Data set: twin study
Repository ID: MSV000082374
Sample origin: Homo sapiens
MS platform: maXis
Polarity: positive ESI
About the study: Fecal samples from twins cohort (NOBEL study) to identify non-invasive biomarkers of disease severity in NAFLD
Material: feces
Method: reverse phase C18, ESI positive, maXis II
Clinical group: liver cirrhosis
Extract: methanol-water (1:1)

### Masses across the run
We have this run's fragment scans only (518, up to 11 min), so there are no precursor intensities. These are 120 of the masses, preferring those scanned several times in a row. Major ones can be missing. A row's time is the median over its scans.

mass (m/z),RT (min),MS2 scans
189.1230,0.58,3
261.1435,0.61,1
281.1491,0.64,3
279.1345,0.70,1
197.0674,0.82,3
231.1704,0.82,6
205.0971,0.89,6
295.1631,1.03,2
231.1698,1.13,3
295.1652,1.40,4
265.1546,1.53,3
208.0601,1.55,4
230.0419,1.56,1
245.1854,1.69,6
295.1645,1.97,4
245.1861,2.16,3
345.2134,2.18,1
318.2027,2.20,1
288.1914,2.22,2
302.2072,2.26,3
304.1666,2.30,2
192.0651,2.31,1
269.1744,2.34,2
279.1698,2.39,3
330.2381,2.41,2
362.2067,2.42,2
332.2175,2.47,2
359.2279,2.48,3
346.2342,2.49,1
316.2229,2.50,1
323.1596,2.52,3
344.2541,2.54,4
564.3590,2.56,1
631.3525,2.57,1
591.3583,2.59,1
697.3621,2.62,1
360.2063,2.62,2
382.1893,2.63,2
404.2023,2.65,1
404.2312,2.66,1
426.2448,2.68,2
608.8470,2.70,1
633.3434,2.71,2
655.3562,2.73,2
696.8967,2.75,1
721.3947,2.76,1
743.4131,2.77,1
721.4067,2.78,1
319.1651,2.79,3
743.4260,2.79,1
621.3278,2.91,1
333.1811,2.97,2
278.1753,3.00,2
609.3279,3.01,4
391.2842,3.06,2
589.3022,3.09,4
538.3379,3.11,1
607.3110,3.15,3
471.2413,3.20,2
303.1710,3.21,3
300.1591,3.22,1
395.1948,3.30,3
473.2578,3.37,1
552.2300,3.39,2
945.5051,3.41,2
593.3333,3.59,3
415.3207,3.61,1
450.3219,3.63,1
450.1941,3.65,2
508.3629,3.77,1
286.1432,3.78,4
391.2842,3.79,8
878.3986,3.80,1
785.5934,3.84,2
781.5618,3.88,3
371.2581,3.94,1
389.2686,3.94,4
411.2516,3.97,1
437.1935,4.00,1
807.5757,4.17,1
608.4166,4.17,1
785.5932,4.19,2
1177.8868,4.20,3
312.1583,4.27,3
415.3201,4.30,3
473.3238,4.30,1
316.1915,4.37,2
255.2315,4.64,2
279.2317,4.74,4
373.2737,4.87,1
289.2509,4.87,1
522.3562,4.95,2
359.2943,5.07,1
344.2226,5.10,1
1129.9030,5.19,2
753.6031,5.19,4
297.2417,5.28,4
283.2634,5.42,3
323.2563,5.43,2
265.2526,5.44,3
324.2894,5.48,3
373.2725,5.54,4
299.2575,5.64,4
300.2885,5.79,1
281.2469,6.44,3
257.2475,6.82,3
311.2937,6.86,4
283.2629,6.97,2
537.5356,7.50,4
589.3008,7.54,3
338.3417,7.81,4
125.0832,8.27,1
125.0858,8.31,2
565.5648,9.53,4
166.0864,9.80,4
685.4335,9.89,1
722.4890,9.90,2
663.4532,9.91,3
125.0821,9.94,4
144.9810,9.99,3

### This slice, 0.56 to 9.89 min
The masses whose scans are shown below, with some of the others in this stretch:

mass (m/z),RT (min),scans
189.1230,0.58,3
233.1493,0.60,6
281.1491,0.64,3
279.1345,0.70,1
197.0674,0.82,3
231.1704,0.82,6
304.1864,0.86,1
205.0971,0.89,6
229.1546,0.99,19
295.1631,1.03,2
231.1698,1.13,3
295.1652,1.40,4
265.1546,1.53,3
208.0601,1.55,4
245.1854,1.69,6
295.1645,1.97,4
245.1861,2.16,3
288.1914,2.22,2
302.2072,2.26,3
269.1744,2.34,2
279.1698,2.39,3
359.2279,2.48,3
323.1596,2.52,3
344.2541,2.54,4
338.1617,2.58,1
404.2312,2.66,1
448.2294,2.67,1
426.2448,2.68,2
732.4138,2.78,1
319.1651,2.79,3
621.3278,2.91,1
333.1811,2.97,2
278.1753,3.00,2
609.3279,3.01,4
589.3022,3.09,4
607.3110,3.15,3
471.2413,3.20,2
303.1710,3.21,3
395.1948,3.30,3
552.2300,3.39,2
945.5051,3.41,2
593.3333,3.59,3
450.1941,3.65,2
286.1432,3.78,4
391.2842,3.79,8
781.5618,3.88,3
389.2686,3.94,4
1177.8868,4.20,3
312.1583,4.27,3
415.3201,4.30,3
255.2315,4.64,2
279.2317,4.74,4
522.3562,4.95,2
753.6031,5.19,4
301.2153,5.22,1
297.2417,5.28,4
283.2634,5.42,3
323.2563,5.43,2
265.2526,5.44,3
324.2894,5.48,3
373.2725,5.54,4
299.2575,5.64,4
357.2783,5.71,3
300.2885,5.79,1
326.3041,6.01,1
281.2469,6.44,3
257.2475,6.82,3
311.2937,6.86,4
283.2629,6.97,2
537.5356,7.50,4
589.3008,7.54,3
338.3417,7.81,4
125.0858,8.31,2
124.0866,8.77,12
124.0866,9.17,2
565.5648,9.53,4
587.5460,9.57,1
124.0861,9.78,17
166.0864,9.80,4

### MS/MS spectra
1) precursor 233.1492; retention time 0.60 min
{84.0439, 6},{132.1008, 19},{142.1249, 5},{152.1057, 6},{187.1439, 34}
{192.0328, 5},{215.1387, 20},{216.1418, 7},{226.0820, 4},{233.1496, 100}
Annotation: Ion C10H21N2O4+, likely [M+H]+ of C10H20N2O4; structure open. Confidence 0.79.
Candidates for C10H20N2O4 [M+H]+, with the chance of each:
  2-[(3-amino-2-hydroxybutanoyl)amino]-4-methylpentanoic acid, CC(C)CC(NC(=O)C(O)C(C)N)C(=O)O: 0.10
  Threonylleucine, CC(C)CC(NC(=O)C(N)C(C)O)C(=O)O: 0.05
  not listed: 0.85
Assigned peaks:
  84.0439 = C4H6NO+
  132.1008 = C6H14NO2+
  187.1439 = C9H19N2O2+ loss of CH2O2
  215.1387 = C10H19N2O3+ loss of H2O
  233.1496 = C10H21N2O4+ precursor

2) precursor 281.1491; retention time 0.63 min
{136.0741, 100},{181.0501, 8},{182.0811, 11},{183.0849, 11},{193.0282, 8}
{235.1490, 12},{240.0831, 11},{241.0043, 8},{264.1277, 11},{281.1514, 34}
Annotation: Ion C14H21N2O4+, likely [M+H]+ of C14H20N2O4; structure open.

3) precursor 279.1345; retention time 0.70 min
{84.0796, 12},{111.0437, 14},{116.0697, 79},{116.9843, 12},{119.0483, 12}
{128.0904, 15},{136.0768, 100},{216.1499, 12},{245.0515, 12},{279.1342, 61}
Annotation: Ion formula C14H19N2O4+; adduct and structure open. A better scan would help confirm this.

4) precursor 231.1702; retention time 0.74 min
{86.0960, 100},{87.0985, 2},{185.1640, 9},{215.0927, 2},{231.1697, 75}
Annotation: Ion C11H23N2O3+, likely [M+H]+ of C11H22N2O3; structure open. Confidence 0.93. Likely class: Carboxylic acids and derivatives. A better scan would help confirm this.
Assigned peaks:
  86.0960 = C5H12N+
  185.1640 = C10H21N2O+ loss of CH2O2
  231.1697 = C11H23N2O3+ precursor

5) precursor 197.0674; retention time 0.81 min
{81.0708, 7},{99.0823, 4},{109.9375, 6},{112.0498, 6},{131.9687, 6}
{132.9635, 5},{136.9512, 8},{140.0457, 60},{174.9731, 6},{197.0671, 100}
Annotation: Tentatively 1,7-dimethyluric acid, Cn1c(=O)[nH]c2[nH]c(=O)n(C)c2c1=O (C7H8N4O3, [M+H]+). Confidence 0.55.
Candidates for C7H8N4O3 [M+H]+, with the chance of each:
  1,7-dimethyluric acid, Cn1c(=O)[nH]c2[nH]c(=O)n(C)c2c1=O: 0.55
  1,9-dimethyluric acid, Cn1c(=O)[nH]c2c([nH]c(=O)n2C)c1=O: 0.06
  not listed: 0.39
Assigned peaks:
  112.0498 = C4H6N3O+ loss of C3H3NO2
  140.0457 = C5H6N3O2+ loss of C2H3NO
  197.0671 = C7H9N4O3+ precursor

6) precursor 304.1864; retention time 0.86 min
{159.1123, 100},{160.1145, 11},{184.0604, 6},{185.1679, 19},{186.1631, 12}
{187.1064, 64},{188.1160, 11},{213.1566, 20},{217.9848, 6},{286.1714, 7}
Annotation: Tentative composition C13H26N3O5+. Confidence 0.64.
Candidates for C13H25N3O5 [M+H]+, with the chance of each:
  Ser-Val-Val, CC(C)C(NC(=O)C(NC(=O)C(N)CO)C(C)C)C(=O)O: 0.23
  not listed: 0.77
Assigned peaks:
  159.1123 = C7H15N2O2+
  187.1064 = C8H15N2O3+

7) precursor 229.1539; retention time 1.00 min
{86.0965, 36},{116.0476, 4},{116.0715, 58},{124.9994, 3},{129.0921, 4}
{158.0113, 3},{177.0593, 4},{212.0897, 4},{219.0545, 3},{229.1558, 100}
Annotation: Ion formula C11H21N2O3+; adduct and structure open. A better scan would help confirm this.

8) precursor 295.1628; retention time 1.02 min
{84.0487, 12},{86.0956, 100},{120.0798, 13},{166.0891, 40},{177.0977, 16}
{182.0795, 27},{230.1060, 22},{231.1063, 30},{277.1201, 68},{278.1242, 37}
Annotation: Tentative composition C13H24N2NaO4+.

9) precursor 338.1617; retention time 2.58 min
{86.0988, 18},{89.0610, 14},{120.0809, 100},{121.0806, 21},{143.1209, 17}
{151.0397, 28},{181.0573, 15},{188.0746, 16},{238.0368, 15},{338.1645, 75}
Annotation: Small ions: 120.0809 C8H10N+. Commonly read as 120.0809 (phenylalanine immonium), though other structures fit.

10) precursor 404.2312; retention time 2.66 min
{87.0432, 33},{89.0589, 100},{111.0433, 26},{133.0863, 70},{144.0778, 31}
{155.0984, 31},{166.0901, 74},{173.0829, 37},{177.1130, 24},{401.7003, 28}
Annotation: Small ions: 133.0863 C6H13O3+, 89.0589 C4H9O2+, 87.0432 C4H7O2+. Commonly read as 133.0863 (polyethylene glycol unit), 89.0589 (polyethylene glycol unit), though other structures fit.

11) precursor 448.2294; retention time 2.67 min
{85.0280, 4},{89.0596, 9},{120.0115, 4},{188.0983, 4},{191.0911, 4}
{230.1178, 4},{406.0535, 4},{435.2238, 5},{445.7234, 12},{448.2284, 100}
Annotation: Small ions: 89.0596 C4H9O2+, 85.0280 C4H5O2+. Commonly read as 89.0596 (polyethylene glycol unit), though other structures fit.

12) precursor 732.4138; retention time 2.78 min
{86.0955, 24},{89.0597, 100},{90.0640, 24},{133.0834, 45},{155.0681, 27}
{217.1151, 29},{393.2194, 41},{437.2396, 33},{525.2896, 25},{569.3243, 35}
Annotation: Small ions: 89.0597 C4H9O2+, 86.0955 C5H12N+. Commonly read as 89.0597 (polyethylene glycol unit), 86.0955 (leucine or isoleucine immonium), though other structures fit.

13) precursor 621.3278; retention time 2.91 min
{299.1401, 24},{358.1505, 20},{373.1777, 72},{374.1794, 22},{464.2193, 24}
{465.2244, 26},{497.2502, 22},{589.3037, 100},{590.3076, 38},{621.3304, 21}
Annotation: Ion C34H45N4O7+, likely [M+H]+ of C34H44N4O7; structure open. A better scan would help confirm this. Confidence 0.74.
Candidates for C34H44N4O7 [M+H]+, with the chance of each:
  CCC1=C(C)C(Cc2[nH]c(C=C3N=C(C=C4NC(=O)C(C)C4C(C)OC)C(C)=C3CCC(=O)O)c(CCC(=O)O)c2C)NC1=O (in silico): 0.06
  CCC1=C(C)C(=O)NC1Cc1[nH]c(C=C2N=C(C=C3NC(=O)C(C)C3C(C)OC)C(C)=C2CCC(=O)O)c(CCC(=O)O)c1C (in silico): 0.04
  not listed: 0.90
Assigned peaks:
  299.1401 = C17H19N2O3+
  358.1505 = C19H22N2O5+•
  465.2244 = C28H33O6+
  497.2502 = C29H37O7+
  589.3037 = C33H41N4O6+ loss of CH4O
  621.3304 = C34H45N4O7+ precursor

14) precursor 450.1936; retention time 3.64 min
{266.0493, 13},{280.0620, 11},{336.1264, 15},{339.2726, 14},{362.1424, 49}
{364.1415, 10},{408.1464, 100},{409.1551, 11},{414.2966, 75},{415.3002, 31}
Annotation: Tentative composition C23H32NO6S+. A better scan would help confirm this. Confidence 0.73.
Assigned peaks:
  266.0493 = C12H12NO4S+
  280.0620 = C13H14NO4S+
  336.1264 = C17H22NO4S+
  362.1424 = C19H24NO4S+ loss of C4H8O2
  408.1464 = C20H26NO6S+ loss of C3H6
  409.1551 = C20H27NO6S+•

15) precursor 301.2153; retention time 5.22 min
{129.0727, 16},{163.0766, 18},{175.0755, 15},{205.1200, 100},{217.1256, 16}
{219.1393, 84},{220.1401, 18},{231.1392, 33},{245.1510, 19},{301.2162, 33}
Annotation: Tentative composition C20H29O2+. A better scan would help confirm this. Much of the strong signal is not assigned to this ion.

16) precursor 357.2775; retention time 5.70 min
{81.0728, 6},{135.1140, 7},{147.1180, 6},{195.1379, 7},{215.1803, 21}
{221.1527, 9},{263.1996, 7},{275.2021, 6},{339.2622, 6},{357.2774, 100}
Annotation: A weak lead: FA 24:6, C24H36O2, [M+H]+.

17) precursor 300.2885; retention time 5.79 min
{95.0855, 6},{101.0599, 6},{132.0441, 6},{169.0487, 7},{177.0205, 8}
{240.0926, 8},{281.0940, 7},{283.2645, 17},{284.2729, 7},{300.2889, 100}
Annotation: Ion formula C18H38NO2+; adduct and structure open.

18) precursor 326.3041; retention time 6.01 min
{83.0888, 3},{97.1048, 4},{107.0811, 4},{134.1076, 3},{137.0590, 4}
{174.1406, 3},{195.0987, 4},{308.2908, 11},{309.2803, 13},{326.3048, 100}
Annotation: Ion formula C20H40NO2+; adduct and structure open.

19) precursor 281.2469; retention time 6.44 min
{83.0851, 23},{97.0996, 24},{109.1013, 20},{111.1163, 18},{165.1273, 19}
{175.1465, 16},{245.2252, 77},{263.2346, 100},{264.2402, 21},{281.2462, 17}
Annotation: Ion formula C18H33O2+; adduct and structure open. A better scan would help confirm this.

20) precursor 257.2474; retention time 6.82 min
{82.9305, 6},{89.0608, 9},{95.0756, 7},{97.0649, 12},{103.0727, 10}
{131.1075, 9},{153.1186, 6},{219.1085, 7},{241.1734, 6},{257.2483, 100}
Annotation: Ion formula C16H33O2+; adduct and structure open.

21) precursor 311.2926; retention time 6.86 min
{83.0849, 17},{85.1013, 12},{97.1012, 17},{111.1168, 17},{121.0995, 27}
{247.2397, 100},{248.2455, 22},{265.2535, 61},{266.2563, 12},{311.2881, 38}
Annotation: Ion formula C20H39O2+; adduct and structure open. A better scan would help confirm this.

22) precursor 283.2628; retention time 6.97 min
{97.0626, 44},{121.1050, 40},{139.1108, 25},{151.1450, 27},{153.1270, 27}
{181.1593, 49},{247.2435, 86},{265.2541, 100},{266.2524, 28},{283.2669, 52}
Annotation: Not annotated.

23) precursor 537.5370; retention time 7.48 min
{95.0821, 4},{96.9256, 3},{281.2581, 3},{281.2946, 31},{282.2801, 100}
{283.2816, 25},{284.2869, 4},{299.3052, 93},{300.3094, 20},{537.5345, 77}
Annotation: [M+H]+ of C34H68N2O2; a weak lead is N-[2-(hexadecanoylamino)ethyl]hexadecanamide, CCCCCCCCCCCCCCCC(=O)NCCNC(=O)CCCCCCCCCCCCCCC or something close to it. A better scan would help confirm this. Confidence 0.63.
Assigned peaks:
  281.2946 = C18H37N2+
  282.2801 = C18H36NO+
  299.3052 = C18H39N2O+
  537.5345 = C34H69N2O2+ precursor

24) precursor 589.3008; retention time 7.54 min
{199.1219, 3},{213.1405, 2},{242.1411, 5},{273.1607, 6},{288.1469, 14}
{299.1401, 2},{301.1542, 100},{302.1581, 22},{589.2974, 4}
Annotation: Ion C33H41N4O6+, likely [M+H]+ of C33H40N4O6; structure open. Confidence 0.76. Likely class: Tetrapyrroles and derivatives.
Candidates for C33H40N4O6 [M+H]+, with the chance of each:
  CCC1=C(C)C(=Cc2[nH]c(Cc3[nH]c(C=C4NC(=O)C(CC)=C4C)c(C)c3CCC(=O)O)c(CCC(=O)O)c2C)NC1=O: 0.25
  CCC1=C(C)C(=Cc2[nH]c(Cc3[nH]c(C=C4NC(=O)C(C)=C4CC)c(C)c3CCC(=O)O)c(CCC(=O)O)c2C)NC1=O: 0.20
  CCC1=C(C)C(=O)N=C1Cc1[nH]c(Cc2[nH]c(CC3=NC(=O)C(C)=C3CC)c(C)c2CCC(=O)O)c(CCC(=O)O)c1C: 0.06
  CCC1=C(C)C(=O)NC1=Cc1[nH]c(Cc2[nH]c(CC3=NC(=O)C(C)=C3CC)c(CCC(=O)O)c2C)c(C)c1CCC(=O)O: 0.04
  not listed: 0.45
Assigned peaks:
  273.1607 = C16H21N2O2+
  288.1469 = C16H20N2O3+•
  301.1542 = C17H21N2O3+
  589.2974 = C33H41N4O6+ precursor

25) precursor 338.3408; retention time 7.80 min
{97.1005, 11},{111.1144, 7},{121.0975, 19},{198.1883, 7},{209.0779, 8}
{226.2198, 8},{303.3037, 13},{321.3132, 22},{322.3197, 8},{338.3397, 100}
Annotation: Ion C22H44NO+, likely [M+H]+ of C22H43NO; structure open.

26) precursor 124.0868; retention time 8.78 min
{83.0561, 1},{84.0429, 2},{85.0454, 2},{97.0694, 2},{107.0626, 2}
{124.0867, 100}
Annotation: Ion C6H10N3+, likely [M+H]+ of C6H9N3; structure open.

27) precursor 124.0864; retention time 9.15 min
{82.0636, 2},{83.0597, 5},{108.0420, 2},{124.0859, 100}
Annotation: Ion formula C6H10N3+; adduct and structure open. A better scan would help confirm this. Confidence 0.98.
Assigned peaks:
  83.0597 = C4H7N2+ loss of C2H3N
  124.0859 = C6H10N3+ precursor

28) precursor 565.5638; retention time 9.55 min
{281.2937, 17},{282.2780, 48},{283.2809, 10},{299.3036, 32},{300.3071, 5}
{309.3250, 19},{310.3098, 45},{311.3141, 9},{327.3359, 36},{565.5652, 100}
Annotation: Likely N-[2-(hexadecanoylamino)ethyl]octadecanamide, CCCCCCCCCCCCCCCCCC(=O)NCCNC(=O)CCCCCCCCCCCCCCC or a close isomer (C36H72N2O2, [M+H]+). Confidence 0.73.
Assigned peaks:
  281.2937 = C18H37N2+
  282.2780 = C18H36NO+
  299.3036 = C18H39N2O+
  309.3250 = C20H41N2+
  310.3098 = C20H40NO+
  327.3359 = C20H43N2O+
  565.5652 = C36H73N2O2+ precursor

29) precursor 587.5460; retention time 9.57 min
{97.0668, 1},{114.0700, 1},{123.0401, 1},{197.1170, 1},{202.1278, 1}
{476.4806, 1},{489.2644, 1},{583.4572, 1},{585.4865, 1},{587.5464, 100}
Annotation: Comes out with scan 28, and together they fit one molecule, C36H72N2O2, as [M+H]+ there and [M+Na]+ here. So this ion is probably C36H72N2NaO2+.

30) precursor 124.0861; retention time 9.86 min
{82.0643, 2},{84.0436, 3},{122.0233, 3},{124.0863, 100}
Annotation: Tentative composition C6H10N3+. A better scan would help confirm this.

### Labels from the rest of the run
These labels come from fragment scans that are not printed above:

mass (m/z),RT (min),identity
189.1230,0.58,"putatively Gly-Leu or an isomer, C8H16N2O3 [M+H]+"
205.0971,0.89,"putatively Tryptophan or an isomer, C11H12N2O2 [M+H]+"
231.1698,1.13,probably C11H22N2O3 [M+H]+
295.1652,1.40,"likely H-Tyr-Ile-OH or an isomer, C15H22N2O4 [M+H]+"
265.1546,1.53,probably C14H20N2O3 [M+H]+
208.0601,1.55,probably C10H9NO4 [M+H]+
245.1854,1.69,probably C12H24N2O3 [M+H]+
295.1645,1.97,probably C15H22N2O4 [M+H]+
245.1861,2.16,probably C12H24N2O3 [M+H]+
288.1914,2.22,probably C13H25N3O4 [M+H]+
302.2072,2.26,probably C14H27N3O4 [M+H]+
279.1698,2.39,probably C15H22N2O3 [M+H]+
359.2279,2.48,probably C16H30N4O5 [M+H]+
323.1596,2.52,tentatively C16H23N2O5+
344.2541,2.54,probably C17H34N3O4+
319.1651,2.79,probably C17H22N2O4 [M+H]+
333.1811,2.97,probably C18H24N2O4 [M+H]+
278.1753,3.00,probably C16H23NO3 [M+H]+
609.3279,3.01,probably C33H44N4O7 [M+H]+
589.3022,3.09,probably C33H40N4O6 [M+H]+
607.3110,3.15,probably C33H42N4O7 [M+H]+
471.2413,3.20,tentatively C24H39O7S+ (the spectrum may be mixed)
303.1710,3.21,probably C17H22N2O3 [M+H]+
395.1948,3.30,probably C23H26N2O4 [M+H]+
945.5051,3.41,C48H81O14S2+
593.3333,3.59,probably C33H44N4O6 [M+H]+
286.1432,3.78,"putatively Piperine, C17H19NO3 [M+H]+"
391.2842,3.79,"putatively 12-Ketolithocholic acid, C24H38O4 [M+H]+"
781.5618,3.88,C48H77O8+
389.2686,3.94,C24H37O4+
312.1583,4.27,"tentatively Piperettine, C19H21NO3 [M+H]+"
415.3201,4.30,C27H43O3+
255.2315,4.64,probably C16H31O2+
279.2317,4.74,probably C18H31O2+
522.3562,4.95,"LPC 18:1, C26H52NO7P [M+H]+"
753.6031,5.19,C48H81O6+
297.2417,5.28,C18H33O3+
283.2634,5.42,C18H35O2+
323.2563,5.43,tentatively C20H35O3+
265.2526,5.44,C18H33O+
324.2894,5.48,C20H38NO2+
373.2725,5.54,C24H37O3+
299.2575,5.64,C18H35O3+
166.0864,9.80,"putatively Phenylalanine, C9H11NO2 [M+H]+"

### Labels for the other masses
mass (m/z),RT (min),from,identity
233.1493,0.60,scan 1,probably C10H20N2O4 [M+H]+
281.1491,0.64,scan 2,probably C14H20N2O4 [M+H]+
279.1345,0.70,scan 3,probably C14H19N2O4+
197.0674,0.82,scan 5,"tentatively 1,7-dimethyluric acid, C7H8N4O3 [M+H]+"
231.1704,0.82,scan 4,probably C11H22N2O3 [M+H]+
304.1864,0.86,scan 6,tentatively C13H26N3O5+
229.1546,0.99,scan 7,probably C11H21N2O3+
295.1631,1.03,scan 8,tentatively C13H24N2NaO4+
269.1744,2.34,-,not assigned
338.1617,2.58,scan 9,not assigned
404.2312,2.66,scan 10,not assigned
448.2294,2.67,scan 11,not assigned
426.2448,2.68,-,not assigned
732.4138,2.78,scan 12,not assigned
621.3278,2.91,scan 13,probably C34H44N4O7 [M+H]+
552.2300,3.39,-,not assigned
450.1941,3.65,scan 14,tentatively C23H32NO6S+
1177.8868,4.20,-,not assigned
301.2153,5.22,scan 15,tentatively C20H29O2+ (the spectrum may be mixed)
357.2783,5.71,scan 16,"tentatively FA 24:6, C24H36O2 [M+H]+"
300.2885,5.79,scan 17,probably C18H38NO2+
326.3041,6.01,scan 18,probably C20H40NO2+
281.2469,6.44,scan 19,probably C18H33O2+
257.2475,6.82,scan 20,probably C16H33O2+
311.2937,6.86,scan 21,probably C20H39O2+
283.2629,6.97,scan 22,not assigned
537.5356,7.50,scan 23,"tentatively N-[2-(hexadecanoylamino)ethyl]hexadecanamide or an isomer, C34H68N2O2 [M+H]+, usually a lab contaminant"
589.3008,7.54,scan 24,probably C33H40N4O6 [M+H]+
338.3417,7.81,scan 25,probably C22H43NO [M+H]+
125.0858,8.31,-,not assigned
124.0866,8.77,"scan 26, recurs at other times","probably C6H9N3 [M+H]+ (perhaps background, or a peak's tail)"
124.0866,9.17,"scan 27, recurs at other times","probably C6H10N3+ (perhaps background, or a peak's tail)"
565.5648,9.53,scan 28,"likely N-[2-(hexadecanoylamino)ethyl]octadecanamide or an isomer, C36H72N2O2 [M+H]+, usually a lab contaminant"
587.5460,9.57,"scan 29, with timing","probably [M+Na]+ of the molecule that gives 565.5648 (likely N-[2-(hexadecanoylamino)ethyl]octadecanamide or an isomer), usually a lab contaminant"
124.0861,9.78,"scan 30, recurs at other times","tentatively C6H10N3+ (perhaps background, or a peak's tail)"

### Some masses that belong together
- At 9.53 min, 2 masses probably come from one molecule, likely N-[2-(hexadecanoylamino)ethyl]octadecanamide or an isomer (C36H72N2O2), usually a lab contaminant: 565.5648 [M+H]+ and 587.5460 [M+Na]+.